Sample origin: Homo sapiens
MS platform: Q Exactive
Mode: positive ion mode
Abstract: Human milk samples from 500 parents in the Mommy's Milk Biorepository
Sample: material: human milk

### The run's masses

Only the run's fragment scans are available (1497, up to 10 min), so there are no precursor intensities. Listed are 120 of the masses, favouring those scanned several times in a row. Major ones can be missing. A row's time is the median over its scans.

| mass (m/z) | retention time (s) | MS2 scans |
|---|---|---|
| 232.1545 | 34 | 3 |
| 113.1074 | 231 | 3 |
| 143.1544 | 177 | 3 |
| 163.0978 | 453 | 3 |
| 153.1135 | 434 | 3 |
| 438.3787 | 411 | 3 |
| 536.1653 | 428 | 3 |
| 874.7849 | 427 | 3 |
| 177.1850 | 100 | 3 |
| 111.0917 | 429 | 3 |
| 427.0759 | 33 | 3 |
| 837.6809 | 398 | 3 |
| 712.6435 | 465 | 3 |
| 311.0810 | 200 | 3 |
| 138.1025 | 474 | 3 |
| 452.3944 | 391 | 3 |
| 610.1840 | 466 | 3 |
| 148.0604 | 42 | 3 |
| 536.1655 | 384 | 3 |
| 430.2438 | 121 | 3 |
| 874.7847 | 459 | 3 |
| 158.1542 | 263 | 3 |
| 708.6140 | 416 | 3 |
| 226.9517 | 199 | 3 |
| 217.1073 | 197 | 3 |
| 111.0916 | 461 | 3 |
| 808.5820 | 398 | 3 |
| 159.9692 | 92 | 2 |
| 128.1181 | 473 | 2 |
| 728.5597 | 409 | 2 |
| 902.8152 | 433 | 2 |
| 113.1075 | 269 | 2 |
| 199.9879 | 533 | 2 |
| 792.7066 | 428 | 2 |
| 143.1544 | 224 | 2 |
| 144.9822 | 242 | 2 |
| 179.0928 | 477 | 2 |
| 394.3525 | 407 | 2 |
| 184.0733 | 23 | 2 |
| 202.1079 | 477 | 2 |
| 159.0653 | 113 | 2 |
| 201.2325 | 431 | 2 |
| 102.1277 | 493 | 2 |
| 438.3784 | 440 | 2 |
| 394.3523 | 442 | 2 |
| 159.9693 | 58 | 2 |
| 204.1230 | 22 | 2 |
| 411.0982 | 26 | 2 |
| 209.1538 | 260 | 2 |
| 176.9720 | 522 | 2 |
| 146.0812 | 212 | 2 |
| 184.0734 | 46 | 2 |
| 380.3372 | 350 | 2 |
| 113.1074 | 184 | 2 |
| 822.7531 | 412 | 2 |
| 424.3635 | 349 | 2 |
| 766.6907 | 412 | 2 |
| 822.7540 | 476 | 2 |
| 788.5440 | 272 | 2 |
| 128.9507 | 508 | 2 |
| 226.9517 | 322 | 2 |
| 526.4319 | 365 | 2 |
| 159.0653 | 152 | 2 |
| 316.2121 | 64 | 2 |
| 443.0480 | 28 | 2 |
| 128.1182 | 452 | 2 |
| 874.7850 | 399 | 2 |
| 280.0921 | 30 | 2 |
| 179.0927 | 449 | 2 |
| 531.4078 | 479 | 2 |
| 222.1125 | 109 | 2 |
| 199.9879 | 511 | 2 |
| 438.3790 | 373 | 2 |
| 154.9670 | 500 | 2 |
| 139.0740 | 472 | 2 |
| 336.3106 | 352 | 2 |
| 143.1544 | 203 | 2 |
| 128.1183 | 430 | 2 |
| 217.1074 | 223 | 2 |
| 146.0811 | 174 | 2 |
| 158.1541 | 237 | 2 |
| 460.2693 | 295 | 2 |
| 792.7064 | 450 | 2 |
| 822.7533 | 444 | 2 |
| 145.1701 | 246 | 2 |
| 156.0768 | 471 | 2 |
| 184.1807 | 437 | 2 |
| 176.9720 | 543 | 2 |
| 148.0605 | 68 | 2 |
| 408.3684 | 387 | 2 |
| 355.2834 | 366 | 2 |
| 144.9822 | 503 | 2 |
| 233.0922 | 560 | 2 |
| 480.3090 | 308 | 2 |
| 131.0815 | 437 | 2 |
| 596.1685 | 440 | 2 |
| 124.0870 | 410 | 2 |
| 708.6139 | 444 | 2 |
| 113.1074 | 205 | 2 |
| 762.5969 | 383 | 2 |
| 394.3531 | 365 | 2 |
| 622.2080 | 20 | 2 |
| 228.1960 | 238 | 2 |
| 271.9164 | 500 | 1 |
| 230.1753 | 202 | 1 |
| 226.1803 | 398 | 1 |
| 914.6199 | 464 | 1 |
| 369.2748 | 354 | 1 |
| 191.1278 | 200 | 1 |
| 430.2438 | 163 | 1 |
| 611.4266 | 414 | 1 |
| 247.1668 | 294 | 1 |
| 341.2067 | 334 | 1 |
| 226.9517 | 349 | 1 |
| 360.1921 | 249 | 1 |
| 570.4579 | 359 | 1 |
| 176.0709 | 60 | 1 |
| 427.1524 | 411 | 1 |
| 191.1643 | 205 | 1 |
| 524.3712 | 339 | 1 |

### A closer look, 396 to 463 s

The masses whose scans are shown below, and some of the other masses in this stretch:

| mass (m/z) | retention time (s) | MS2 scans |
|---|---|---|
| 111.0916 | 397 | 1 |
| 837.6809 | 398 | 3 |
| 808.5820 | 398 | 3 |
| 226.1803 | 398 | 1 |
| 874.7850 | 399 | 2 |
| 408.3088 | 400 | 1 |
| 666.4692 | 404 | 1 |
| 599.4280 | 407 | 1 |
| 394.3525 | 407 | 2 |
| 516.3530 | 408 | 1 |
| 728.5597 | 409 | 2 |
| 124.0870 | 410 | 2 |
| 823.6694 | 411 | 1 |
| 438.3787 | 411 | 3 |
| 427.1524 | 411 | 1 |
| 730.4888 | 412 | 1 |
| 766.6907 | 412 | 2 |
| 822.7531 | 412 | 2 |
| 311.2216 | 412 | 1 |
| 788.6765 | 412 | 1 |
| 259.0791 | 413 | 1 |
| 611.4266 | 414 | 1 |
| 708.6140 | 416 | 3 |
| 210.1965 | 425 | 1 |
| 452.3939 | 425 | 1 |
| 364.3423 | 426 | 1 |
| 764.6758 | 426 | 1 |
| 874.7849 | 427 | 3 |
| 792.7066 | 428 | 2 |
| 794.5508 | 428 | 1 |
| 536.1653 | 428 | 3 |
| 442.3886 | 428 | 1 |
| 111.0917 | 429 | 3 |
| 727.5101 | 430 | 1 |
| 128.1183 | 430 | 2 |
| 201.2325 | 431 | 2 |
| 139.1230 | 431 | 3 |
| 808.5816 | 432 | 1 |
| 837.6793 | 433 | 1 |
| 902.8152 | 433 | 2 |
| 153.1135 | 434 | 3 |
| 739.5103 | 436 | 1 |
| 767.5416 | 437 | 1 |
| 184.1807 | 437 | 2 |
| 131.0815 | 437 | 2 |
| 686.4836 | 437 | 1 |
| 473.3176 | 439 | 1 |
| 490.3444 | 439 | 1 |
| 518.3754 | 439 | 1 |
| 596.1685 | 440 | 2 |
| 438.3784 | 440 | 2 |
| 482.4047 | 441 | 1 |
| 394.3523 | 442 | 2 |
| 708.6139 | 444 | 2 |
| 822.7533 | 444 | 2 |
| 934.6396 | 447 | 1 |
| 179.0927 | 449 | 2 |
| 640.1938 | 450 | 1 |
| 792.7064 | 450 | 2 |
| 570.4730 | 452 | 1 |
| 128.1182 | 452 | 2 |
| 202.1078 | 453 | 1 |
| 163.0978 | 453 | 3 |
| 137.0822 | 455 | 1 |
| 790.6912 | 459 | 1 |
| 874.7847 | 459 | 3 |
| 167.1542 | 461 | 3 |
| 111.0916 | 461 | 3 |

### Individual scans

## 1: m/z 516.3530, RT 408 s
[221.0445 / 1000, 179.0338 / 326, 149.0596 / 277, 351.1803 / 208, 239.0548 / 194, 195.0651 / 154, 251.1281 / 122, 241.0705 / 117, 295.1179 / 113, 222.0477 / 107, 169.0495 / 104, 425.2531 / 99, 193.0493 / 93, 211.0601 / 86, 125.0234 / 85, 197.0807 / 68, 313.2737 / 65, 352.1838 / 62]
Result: Likely formula C27H46O8 ([M+NH4]+, ion C27H50NO8+).
Peak assignments:
  125.0234: C6H5O3+
  149.0596: C9H9O2+
  169.0495: C8H9O4+
  179.0338: C9H7O4+
  193.0493: C10H9O4+
  195.0651: C10H11O4+
  197.0807: C10H13O4+
  211.0601: C10H11O5+
  221.0445: C11H9O5+
  239.0548: C11H11O6+
  241.0705: C11H13O6+
  251.1281: C14H19O4+
  313.2737: C19H37O3+

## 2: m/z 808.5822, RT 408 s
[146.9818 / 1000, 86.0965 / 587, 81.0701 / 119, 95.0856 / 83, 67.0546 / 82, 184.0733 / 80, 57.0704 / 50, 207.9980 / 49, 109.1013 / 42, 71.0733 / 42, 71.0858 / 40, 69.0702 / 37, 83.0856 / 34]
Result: Likely formula C44H84NO8P ([M+Na]+, ion C44H84NNaO8P+).
Peak assignments:
  57.0704: C4H9+
  67.0546: C5H7+
  81.0701: C6H9+
  86.0965: C5H12N+
  95.0856: C7H11+
  109.1013: C8H13+
  146.9818: C2H5NaO4P+
  207.9980: C3H8NNaO6P+

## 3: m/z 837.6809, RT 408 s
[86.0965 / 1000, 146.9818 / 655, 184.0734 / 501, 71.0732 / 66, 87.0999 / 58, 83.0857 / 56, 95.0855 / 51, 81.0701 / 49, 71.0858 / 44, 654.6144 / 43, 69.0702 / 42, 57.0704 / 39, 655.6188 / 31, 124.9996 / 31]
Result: By mass alone: 95.0855 C7H11+, 86.0965 C5H12N+, 83.0857 C6H11+.

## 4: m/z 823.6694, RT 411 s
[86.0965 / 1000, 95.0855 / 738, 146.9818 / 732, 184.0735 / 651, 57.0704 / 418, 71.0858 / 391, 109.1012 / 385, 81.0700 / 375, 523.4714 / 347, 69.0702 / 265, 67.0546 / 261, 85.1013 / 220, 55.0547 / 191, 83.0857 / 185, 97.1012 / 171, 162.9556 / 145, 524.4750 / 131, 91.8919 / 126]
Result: By mass alone: 109.1012 C8H13+, 97.1012 C7H13+, 95.0855 C7H11+, 86.0965 C5H12N+, 85.1013 C6H13+, 83.0857 C6H11+, 81.0700 C6H9+, 71.0858 C5H11+, 69.0702 C5H9+, 67.0546 C5H7+.

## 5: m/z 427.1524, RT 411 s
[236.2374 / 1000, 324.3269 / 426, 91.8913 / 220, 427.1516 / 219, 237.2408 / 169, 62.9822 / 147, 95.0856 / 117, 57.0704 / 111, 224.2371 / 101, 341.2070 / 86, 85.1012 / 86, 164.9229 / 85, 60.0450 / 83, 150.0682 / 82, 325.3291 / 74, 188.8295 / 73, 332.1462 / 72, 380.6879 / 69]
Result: By mass alone: 95.0856 C7H11+, 85.1012 C6H13+.

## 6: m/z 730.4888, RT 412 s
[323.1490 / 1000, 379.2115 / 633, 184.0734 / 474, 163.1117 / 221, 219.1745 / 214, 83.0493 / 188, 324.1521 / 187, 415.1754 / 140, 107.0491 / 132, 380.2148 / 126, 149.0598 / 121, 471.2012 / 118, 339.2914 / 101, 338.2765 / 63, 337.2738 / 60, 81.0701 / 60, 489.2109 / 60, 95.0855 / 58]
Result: By mass alone: 163.1117 C11H15O+, 107.0491 C7H7O+, 95.0855 C7H11+, 83.0493 C5H7O+, 81.0701 C6H9+.

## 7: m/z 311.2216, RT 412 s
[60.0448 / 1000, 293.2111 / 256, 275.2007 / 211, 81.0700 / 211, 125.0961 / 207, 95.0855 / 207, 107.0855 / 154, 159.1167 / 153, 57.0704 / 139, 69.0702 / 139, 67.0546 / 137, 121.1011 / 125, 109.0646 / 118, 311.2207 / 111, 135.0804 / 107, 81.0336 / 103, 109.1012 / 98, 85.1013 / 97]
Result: The ion is C18H31O4+.
Peak assignments:
  57.0704: C4H9+
  67.0546: C5H7+
  69.0702: C5H9+
  81.0336: C5H5O+
  81.0700: C6H9+
  85.1013: C6H13+
  95.0855: C7H11+
  107.0855: C8H11+
  109.0646: C7H9O+
  109.1012: C8H13+
  121.1011: C9H13+
  125.0961: C8H13O+
  135.0804: C9H11O+
  159.1167: C12H15+
  275.2007: C18H27O2+ loss of 2 H2O
  293.2111: C18H29O3+ loss of H2O
  311.2207: C18H31O4+ precursor

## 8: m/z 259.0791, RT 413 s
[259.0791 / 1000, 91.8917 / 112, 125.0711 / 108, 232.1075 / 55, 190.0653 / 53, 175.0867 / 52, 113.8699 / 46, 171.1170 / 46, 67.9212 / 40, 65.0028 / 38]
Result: The ion is C9H16NaO7+. This ion alone may not settle the call.

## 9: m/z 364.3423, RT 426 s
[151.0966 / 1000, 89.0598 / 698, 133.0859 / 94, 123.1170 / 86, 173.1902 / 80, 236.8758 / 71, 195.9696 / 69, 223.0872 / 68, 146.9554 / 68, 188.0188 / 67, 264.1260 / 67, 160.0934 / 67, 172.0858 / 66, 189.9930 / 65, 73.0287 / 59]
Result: Likely formula C20H42O4 ([M+NH4]+, ion C20H46NO4+).
Structure candidates for C20H42O4 [M+NH4]+, most likely first:
  2-[2-(2-tetradecoxyethoxy)ethoxy]ethanol, CCCCCCCCCCCCCCOCCOCCOCCO 51%
  2-[2-(2-tetradecan-2-yloxyethoxy)ethoxy]ethanol, CCCCCCCCCCCCC(C)OCCOCCOCCO 5%
  none of these 44%
Peak assignments:
  73.0287: C3H5O2+
  123.1170: C9H15+
  151.0966: C6H15O4+
  173.1902: C11H25O+

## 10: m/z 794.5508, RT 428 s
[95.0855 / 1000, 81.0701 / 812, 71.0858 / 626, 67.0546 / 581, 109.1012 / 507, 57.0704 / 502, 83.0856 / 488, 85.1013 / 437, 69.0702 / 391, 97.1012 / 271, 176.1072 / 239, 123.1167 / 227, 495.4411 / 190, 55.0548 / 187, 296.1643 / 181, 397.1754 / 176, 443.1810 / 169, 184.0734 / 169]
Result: By mass alone: 123.1167 C9H15+, 109.1012 C8H13+, 97.1012 C7H13+, 95.0855 C7H11+, 85.1013 C6H13+, 83.0856 C6H11+, 81.0701 C6H9+, 71.0858 C5H11+, 69.0702 C5H9+, 67.0546 C5H7+, 57.0704 C4H9+.

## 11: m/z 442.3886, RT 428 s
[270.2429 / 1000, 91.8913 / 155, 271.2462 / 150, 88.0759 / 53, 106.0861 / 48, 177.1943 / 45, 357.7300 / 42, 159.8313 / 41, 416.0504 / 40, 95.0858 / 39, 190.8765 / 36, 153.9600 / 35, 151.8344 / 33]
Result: Tentative formulas, best first: C26H52NO4+, score 0.65. Top candidate: [M+H]+ of C26H51NO4. Under C26H52NO4+: assigned ions: 270.2429 C16H32NO2+, 106.0861 C4H12NO2+, 88.0759 C4H10NO+.

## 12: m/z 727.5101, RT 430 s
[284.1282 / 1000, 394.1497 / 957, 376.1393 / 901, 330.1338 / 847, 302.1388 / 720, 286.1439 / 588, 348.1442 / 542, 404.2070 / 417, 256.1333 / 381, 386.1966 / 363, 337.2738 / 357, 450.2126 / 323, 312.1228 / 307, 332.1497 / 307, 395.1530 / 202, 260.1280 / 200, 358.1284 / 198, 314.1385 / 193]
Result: Unknown.

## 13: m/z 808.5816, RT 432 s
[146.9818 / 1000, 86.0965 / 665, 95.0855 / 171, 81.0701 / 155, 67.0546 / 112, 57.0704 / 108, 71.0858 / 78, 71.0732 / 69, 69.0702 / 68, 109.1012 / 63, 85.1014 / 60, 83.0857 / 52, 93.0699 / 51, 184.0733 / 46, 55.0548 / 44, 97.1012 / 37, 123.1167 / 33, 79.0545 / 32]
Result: Likely formula C44H84NO8P ([M+Na]+, ion C44H84NNaO8P+).
Peak assignments:
  55.0548: C4H7+
  57.0704: C4H9+
  67.0546: C5H7+
  69.0702: C5H9+
  71.0858: C5H11+
  81.0701: C6H9+
  83.0857: C6H11+
  85.1014: C6H13+
  86.0965: C5H12N+
  93.0699: C7H9+
  95.0855: C7H11+
  109.1012: C8H13+
  146.9818: C2H5NaO4P+

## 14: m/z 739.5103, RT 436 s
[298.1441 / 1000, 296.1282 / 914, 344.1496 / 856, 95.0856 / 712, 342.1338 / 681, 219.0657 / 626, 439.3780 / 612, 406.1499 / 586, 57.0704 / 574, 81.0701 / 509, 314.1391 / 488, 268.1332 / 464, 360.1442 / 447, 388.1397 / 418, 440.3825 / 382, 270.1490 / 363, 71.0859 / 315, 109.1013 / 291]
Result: Tentative formulas, best first: C40H71N2O10+, score 0.65. Under C40H71N2O10+: fragments: 439.3780 C27H51O4+, 406.1499 C20H24NO8+, 388.1397 C20H22NO7+, 360.1442 C19H22NO6+, 344.1496 C19H22NO5+, 342.1338 C19H20NO5+, 314.1391 C18H20NO4+, 298.1441 C18H20NO3+, 296.1282 C18H18NO3+, 270.1490 C17H20NO2+, 268.1332 C17H18NO2+, 219.0657 C12H11O4+, 109.1013 C8H13+, 95.0856 C7H11+, 81.0701 C6H9+, 71.0859 C5H11+, 57.0704 C4H9+.

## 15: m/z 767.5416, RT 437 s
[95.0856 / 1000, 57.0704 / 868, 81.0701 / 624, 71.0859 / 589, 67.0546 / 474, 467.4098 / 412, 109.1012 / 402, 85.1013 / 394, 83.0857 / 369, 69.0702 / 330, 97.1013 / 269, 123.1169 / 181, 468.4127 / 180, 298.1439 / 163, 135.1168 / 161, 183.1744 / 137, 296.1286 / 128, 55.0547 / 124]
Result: By mass alone: 135.1168 C10H15+, 123.1169 C9H15+, 109.1012 C8H13+, 97.1013 C7H13+, 95.0856 C7H11+, 85.1013 C6H13+, 83.0857 C6H11+, 81.0701 C6H9+, 71.0859 C5H11+, 69.0702 C5H9+, 67.0546 C5H7+, 57.0704 C4H9+, 55.0547 C4H7+.

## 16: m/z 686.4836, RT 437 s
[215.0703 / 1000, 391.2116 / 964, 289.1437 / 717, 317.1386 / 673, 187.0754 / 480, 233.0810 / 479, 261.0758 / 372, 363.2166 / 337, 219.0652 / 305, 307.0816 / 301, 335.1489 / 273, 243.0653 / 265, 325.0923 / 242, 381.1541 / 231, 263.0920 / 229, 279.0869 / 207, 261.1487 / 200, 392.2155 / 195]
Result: Ion formula probably C37H68NO10+. This scan alone may not settle the call.
Peak assignments:
  187.0754: C12H11O2+
  215.0703: C13H11O3+
  219.0652: C12H11O4+
  233.0810: C13H13O4+
  243.0653: C14H11O4+
  261.0758: C14H13O5+
  261.1487: C16H21O3+
  263.0920: C14H15O5+
  279.0869: C14H15O6+
  289.1437: C17H21O4+
  307.0816: C15H15O7+
  317.1386: C18H21O5+
  325.0923: C15H17O8+
  335.1489: C18H23O6+
  363.2166: C21H31O5+

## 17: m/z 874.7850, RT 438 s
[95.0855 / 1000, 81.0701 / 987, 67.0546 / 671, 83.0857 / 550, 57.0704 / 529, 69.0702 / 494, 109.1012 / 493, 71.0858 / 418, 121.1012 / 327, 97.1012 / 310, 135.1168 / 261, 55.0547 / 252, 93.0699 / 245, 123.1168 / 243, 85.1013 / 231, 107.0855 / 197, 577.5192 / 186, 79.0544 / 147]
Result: Ion formula probably C55H104NO6+.
Peak assignments:
  55.0547: C4H7+
  57.0704: C4H9+
  67.0546: C5H7+
  69.0702: C5H9+
  71.0858: C5H11+
  79.0544: C6H7+
  81.0701: C6H9+
  83.0857: C6H11+
  85.1013: C6H13+
  93.0699: C7H9+
  95.0855: C7H11+
  97.1012: C7H13+
  107.0855: C8H11+
  109.1012: C8H13+
  121.1012: C9H13+
  123.1168: C9H15+
  135.1168: C10H15+
  577.5192: C37H69O4+

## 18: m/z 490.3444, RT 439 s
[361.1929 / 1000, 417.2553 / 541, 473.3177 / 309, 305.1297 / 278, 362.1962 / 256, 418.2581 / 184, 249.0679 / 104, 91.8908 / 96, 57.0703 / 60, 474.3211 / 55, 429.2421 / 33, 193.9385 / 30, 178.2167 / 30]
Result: Ion formula probably C29H49NO3P+. Likely class: Benzene and substituted derivatives. This scan alone may not settle the call.
Structure candidates for C29H45O3P [M+NH4]+, most likely first:
  bis(2,4-ditert-butylphenyl) methyl phosphite, COP(Oc1ccc(C(C)(C)C)cc1C(C)(C)C)Oc1ccc(C(C)(C)C)cc1C(C)(C)C 29%
  CC(C)(C)c1ccc(OP(C)(=O)Oc2ccc(C(C)(C)C)cc2C(C)(C)C)c(C(C)(C)C)c1 8%
  none of these 63%
Peak assignments:
  57.0703: C4H9+
  249.0679: C13H14O3P+
  305.1297: C17H22O3P+
  361.1929: C21H30O3P+
  417.2553: C25H38O3P+ loss of C4H11N
  473.3177: C29H46O3P+ loss of NH3

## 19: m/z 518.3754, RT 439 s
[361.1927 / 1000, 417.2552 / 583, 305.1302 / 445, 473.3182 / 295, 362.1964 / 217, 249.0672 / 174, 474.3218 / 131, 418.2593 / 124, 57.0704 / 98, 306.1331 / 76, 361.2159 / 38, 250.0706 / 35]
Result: Mass differences fit C2H7N to 473.3182. By mass alone: 57.0704 C4H9+.

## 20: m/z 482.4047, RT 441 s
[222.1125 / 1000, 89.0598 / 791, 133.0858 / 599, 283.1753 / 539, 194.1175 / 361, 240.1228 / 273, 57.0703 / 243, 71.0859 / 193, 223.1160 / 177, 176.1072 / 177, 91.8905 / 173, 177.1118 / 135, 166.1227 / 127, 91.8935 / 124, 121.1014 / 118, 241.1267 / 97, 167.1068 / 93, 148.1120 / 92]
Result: The ion is C25H56NO7+. Likely class: Organooxygen compounds. This scan alone may not settle the call.
Peak assignments:
  57.0703: C4H9+
  71.0859: C5H11+
  121.1014: C9H13+
  166.1227: C10H16NO+
  167.1068: C10H15O2+
  176.1072: C11H14NO+
  194.1175: C11H16NO2+
  283.1753: C12H27O7+

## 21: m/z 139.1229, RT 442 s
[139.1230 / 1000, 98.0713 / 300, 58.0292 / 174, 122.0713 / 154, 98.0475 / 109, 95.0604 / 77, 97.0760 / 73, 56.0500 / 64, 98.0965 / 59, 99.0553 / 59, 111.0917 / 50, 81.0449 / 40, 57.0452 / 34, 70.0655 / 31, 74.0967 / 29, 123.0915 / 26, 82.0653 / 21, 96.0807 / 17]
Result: Ion formula probably C8H15N2+. The call may need more than this one scan.

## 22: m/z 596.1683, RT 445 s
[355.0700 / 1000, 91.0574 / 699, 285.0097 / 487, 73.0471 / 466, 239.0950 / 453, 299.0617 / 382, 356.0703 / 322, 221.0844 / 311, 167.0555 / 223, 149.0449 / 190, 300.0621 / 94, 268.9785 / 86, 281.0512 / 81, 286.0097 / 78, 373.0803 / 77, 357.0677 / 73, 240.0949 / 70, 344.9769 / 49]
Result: Reads as siloxane background ion.

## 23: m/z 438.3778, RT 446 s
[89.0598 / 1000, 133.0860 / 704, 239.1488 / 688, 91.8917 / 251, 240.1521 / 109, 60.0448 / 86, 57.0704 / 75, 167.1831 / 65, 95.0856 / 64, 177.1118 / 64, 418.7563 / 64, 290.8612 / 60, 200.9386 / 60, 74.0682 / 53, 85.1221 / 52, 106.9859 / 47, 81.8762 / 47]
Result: Likely formula C23H48O6 ([M+NH4]+, ion C23H52NO6+).
Structure candidates for C23H48O6 [M+NH4]+, most likely first:
  2-[2-[2-[2-(2-tridecoxyethoxy)ethoxy]ethoxy]ethoxy]ethanol, CCCCCCCCCCCCCOCCOCCOCCOCCOCCO 13%
  CCCCCCCCCCCC(C)OCCOCCOCCOCCOCCO (in silico) 8%
  CCCCCCCC(CCCCC)OCCOCCOCCOCCOCCO 3%
  none of these 76%
Peak assignments:
  57.0704: C4H9+
  95.0856: C7H11+
  239.1488: C10H23O6+

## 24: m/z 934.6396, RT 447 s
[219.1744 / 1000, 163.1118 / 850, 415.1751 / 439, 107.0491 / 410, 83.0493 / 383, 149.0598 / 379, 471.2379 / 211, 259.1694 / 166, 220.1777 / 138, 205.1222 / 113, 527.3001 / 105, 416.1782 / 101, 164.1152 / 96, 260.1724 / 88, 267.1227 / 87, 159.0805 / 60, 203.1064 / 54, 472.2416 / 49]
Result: Tentatively CC(C)(C)c1cc(CCC(=O)OCC(CO)(COC(=O)CCc2cc(C(C)(C)C)c(O)c(C(C)(C)C)c2)COC(=O)CCc2cc(C(C)(C)C)c(O)c(C(C)(C)C)c2)cc(C(C)(C)C)c1O (C56H84O10, [M+NH4]+).
Structure candidates for C56H84O10 [M+NH4]+, most likely first:
  CC(C)(C)c1cc(CCC(=O)OCC(CO)(COC(=O)CCc2cc(C(C)(C)C)c(O)c(C(C)(C)C)c2)COC(=O)CCc2cc(C(C)(C)C)c(O)c(C(C)(C)C)c2)cc(C(C)(C)C)c1O 68%
  none of these 32%
Peak assignments:
  83.0493: C5H7O+
  107.0491: C7H7O+
  149.0598: C9H9O2+
  159.0805: C11H11O+
  163.1118: C11H15O+
  203.1064: C13H15O2+
  205.1222: C13H17O2+
  219.1744: C15H23O+
  259.1694: C17H23O2+
  267.1227: C14H19O5+
  415.1751: C23H27O7+
  471.2379: C27H35O7+
  527.3001: C31H43O7+

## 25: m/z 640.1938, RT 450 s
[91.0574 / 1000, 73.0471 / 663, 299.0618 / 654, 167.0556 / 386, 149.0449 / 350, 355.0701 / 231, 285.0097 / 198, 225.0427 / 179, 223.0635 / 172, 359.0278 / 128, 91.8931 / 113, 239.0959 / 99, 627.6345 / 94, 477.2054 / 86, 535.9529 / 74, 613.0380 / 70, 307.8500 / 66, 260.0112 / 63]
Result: Reads as siloxane background ion.

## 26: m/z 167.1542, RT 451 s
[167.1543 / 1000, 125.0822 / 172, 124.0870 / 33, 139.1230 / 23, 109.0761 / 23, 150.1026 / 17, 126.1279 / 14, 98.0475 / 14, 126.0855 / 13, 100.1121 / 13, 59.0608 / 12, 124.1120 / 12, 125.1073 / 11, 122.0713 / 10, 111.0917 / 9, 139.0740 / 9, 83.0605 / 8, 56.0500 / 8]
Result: Ion formula probably C10H19N2+. This ion alone may not settle the call.

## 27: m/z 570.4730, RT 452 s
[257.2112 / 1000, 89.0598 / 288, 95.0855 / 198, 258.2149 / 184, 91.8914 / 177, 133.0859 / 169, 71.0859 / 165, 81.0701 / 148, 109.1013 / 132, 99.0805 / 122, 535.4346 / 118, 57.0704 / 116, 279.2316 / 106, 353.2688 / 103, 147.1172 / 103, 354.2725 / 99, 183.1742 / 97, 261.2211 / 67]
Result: Ion formula probably C33H64NO6+.
Peak assignments:
  57.0704: C4H9+
  71.0859: C5H11+
  81.0701: C6H9+
  95.0855: C7H11+
  99.0805: C6H11O+
  109.1013: C8H13+
  147.1172: C11H15+
  183.1742: C12H23O+
  257.2112: C15H29O3+
  261.2211: C18H29O+
  279.2316: C18H31O2+
  353.2688: C21H37O4+
  535.4346: C33H59O5+ loss of H2O + NH3

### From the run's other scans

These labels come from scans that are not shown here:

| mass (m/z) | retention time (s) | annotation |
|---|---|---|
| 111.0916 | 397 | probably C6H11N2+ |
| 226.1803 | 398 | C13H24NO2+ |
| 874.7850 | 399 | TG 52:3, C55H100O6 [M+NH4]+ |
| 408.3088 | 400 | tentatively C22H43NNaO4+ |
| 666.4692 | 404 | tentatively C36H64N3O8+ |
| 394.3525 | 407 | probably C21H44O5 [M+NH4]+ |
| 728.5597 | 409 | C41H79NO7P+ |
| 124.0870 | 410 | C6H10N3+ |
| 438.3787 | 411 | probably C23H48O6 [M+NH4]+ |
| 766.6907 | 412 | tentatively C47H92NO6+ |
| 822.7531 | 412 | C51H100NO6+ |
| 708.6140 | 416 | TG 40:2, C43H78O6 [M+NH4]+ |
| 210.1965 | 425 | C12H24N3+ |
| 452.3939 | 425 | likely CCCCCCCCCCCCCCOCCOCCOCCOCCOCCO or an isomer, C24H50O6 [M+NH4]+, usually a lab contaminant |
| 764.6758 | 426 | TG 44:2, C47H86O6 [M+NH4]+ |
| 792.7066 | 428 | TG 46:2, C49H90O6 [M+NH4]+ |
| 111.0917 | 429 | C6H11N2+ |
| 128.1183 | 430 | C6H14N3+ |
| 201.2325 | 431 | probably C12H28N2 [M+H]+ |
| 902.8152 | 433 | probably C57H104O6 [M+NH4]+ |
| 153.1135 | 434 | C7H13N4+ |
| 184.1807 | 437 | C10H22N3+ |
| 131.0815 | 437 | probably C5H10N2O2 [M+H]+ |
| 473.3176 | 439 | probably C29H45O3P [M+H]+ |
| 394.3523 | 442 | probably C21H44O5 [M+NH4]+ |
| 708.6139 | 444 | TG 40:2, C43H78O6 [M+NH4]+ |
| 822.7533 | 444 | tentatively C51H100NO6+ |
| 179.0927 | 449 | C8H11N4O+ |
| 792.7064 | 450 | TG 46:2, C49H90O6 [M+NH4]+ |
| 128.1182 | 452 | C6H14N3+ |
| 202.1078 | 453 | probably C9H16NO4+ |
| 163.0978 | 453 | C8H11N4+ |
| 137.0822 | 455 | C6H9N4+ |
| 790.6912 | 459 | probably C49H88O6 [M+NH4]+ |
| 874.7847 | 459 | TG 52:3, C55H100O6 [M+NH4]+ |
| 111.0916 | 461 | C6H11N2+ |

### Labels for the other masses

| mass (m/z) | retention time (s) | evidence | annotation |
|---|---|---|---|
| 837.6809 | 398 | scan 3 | unlabelled |
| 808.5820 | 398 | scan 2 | probably C44H84NO8P [M+Na]+ |
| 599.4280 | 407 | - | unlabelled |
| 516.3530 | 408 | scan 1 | probably C27H46O8 [M+NH4]+ |
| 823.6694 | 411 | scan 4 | unlabelled |
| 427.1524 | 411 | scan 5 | unlabelled |
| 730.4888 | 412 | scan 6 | unlabelled |
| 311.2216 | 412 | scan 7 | C18H31O4+ |
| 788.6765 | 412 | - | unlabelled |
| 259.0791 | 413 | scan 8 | probably C9H16NaO7+ |
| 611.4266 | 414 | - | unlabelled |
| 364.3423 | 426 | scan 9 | probably C20H42O4 [M+NH4]+ |
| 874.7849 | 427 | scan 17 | tentatively C55H104NO6+ |
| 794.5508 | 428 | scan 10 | unlabelled |
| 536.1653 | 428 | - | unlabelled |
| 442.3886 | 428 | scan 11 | unlabelled |
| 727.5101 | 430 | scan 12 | unlabelled |
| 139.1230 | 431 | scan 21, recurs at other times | tentatively C8H15N2+ (perhaps background, or a peak's tail) |
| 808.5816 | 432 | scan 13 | probably C44H84NO8P [M+Na]+ |
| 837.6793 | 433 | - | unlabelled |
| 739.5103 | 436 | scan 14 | unlabelled |
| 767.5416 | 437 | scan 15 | unlabelled |
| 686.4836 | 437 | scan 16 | tentatively C37H68NO10+ |
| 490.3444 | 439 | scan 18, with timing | probably [M+NH4]+ of the molecule that gives 473.3176 (C29H45O3P) |
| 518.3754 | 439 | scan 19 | unlabelled |
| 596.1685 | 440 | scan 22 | probably a siloxane background ion |
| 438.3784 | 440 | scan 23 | probably C23H48O6 [M+NH4]+ |
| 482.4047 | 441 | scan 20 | probably C25H56NO7+ |
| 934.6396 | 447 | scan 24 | tentatively CC(C)(C)c1cc(CCC(=O)OCC(CO)(COC(=O)CCc2cc(C(C)(C)C)c(O)c(C(C)(C)C)c2)COC(=O)CCc2cc(C(C)(C)C)c(O)c(C(C)(C)C)c2)cc(C(C)(C)C)c1O, C56H84O10 [M+NH4]+, usually a lab contaminant |
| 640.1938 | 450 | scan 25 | probably a siloxane background ion |
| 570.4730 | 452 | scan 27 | tentatively C33H64NO6+ |
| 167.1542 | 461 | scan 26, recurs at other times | tentatively C10H19N2+ (perhaps background, or a peak's tail) |

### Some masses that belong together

- At 439 s, 2 masses probably come from one molecule, C29H45O3P: 473.3176 [M+H]+ and 490.3444 [M+NH4]+.